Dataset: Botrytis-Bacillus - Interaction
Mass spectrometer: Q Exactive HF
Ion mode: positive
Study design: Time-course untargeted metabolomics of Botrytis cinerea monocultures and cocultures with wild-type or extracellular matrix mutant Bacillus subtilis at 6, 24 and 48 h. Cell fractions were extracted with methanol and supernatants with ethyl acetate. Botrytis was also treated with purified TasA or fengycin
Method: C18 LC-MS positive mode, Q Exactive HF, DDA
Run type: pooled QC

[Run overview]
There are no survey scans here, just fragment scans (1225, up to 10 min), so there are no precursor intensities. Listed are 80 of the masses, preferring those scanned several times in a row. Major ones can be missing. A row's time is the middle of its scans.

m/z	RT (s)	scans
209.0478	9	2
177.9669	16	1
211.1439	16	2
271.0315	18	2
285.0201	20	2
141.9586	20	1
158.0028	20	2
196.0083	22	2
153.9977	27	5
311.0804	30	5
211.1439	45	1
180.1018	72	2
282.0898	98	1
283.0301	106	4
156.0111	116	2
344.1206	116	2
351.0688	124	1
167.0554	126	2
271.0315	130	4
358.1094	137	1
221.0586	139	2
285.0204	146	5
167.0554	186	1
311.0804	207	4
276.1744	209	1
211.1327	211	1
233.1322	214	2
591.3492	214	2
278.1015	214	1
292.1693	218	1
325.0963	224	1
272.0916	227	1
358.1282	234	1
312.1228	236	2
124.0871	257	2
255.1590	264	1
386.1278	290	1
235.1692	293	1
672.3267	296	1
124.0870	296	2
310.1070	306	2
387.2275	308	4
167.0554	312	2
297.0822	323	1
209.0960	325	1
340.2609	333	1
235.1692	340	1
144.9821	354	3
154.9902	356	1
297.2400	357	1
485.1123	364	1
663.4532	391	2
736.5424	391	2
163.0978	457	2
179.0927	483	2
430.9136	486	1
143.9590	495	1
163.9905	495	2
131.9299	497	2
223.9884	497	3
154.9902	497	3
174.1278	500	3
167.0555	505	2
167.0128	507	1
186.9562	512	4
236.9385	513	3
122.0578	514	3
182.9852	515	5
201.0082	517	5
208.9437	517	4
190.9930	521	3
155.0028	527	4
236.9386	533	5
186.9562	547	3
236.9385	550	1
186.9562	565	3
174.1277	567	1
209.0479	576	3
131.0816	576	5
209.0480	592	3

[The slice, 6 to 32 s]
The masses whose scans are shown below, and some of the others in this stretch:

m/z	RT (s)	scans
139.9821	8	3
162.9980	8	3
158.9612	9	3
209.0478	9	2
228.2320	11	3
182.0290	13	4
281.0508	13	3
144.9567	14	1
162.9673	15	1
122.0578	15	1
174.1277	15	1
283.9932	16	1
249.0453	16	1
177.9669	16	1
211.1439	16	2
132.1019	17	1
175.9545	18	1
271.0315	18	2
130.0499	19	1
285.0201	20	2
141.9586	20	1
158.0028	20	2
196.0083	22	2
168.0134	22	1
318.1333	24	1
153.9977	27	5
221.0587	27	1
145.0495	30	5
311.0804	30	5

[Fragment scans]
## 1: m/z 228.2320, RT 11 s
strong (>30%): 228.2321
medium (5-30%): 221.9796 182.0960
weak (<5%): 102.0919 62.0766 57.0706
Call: Ion formula probably C14H30NO+.

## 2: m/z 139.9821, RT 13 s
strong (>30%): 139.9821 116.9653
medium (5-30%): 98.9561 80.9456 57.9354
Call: Reads as inorganic or metal-containing ion. Confidence 0.80.

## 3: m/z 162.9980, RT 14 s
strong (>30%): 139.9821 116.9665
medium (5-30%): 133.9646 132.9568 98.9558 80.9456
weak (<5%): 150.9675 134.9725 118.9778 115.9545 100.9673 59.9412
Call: Reads as inorganic or metal-containing ion. Confidence 0.80.

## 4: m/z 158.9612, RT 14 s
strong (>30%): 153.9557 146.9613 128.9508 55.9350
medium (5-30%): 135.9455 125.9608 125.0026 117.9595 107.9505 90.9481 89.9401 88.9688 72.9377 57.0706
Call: Reads as inorganic or metal-containing ion. Confidence 0.80.

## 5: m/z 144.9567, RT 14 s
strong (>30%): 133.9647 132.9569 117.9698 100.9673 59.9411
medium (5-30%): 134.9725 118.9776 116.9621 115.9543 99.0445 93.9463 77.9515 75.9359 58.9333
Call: Reads as inorganic or metal-containing ion. Confidence 0.80.

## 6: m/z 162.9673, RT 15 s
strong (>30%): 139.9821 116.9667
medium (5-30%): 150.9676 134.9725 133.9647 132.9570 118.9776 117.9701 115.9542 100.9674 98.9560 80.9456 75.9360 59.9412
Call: Reads as inorganic or metal-containing ion. Confidence 0.80.

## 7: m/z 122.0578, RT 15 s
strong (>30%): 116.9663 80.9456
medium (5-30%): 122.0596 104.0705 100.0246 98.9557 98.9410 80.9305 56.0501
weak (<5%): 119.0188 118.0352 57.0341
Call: Reads as inorganic or metal-containing ion. A better scan would help confirm this. Confidence 0.78.

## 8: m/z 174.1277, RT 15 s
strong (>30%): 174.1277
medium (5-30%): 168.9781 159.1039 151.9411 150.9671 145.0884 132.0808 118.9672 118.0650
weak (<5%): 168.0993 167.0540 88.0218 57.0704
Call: Tentatively 2,2,4-Trimethyl-1,2-dihydroquinoline, CC1=CC(C)(C)Nc2ccccc21 (C12H15N, [M+H]+). Confidence 0.70.
Peak assignments:
57.0704 = C4H9+
118.0650 = C8H8N+
132.0808 = C9H10N+
145.0884 = C10H11N+•
159.1039 = C11H13N+•
174.1277 = precursor
Candidates for C12H15N [M+H]+, with the chance of each:
2,2,4-Trimethyl-1,2-dihydroquinoline, CC1=CC(C)(C)Nc2ccccc21: 0.70
other: 0.30

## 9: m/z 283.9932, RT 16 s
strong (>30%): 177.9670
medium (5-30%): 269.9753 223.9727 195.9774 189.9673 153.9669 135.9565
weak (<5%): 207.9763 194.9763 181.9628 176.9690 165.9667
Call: Reads as inorganic or metal-containing ion. Confidence 0.65.

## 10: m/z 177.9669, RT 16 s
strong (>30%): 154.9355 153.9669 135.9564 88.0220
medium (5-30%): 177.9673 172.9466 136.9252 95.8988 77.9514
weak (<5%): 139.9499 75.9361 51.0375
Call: Reads as inorganic or metal-containing ion. Confidence 0.65.

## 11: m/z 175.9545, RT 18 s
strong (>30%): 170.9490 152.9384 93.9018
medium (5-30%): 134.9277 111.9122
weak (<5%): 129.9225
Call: Reads as inorganic or metal-containing ion. Confidence 0.80.

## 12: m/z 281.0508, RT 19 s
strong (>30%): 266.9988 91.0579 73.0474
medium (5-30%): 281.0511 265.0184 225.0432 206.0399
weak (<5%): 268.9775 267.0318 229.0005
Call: Reads as siloxane background ion. Confidence 0.95.

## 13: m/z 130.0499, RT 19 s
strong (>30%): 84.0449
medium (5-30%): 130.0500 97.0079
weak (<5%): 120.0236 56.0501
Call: Ion C5H8NO3+, likely [M+H]+ of C5H7NO3; structure open. Confidence 0.85.
Peak assignments:
84.0449 = C4H6NO+
130.0500 = precursor
Candidates for C5H7NO3 [M+H]+, with the chance of each:
Pyroglutamic acid, O=C1CCC(C(=O)O)N1: 0.27
other: 0.73

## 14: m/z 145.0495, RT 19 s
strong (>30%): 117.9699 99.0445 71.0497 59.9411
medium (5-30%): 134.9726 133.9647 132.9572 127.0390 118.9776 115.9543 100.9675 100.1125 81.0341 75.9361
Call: Ion formula C6H9O4+; adduct and structure open. A better scan would help confirm this. Some main peaks are unassigned, so the spectrum may be mixed.

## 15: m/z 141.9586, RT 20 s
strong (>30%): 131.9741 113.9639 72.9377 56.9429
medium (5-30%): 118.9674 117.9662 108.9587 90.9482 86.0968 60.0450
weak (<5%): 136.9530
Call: Reads as inorganic or metal-containing ion. Confidence 0.80.

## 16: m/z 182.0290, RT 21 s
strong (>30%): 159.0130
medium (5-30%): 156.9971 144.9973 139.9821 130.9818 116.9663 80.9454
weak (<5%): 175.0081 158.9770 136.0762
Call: Reads as inorganic or metal-containing ion. A better scan would help confirm this. Confidence 0.78.

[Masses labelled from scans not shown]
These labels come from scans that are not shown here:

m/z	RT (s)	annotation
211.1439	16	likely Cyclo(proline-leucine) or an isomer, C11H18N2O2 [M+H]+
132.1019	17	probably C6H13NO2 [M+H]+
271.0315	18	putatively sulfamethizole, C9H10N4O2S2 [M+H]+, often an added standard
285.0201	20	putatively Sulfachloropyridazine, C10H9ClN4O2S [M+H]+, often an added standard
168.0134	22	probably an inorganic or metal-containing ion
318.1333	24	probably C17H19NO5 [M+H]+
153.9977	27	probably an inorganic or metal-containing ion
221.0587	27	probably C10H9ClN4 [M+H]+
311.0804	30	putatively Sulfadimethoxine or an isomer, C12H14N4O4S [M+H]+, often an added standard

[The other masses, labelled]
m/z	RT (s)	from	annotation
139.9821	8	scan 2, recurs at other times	probably an inorganic or metal-containing ion (perhaps background, or a peak's tail)
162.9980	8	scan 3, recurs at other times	probably an inorganic or metal-containing ion (perhaps background, or a peak's tail)
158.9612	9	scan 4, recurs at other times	probably an inorganic or metal-containing ion (perhaps background, or a peak's tail)
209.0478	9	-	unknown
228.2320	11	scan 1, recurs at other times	tentatively C14H30NO+ (perhaps background, or a peak's tail)
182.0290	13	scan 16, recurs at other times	probably an inorganic or metal-containing ion (perhaps background, or a peak's tail)
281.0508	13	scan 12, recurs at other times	probably a siloxane background ion (perhaps background, or a peak's tail)
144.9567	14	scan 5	probably an inorganic or metal-containing ion
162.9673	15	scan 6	probably an inorganic or metal-containing ion
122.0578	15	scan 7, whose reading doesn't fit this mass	unknown
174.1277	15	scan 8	tentatively 2,2,4-Trimethyl-1,2-dihydroquinoline, C12H15N [M+H]+, usually a lab contaminant
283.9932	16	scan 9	probably an inorganic or metal-containing ion
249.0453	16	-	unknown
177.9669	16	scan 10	probably an inorganic or metal-containing ion
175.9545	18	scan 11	probably an inorganic or metal-containing ion
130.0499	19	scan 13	probably C5H7NO3 [M+H]+
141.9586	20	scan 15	probably an inorganic or metal-containing ion
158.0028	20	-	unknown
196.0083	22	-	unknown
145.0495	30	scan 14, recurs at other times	probably C6H9O4+ (the spectrum may be mixed) (perhaps background, or a peak's tail)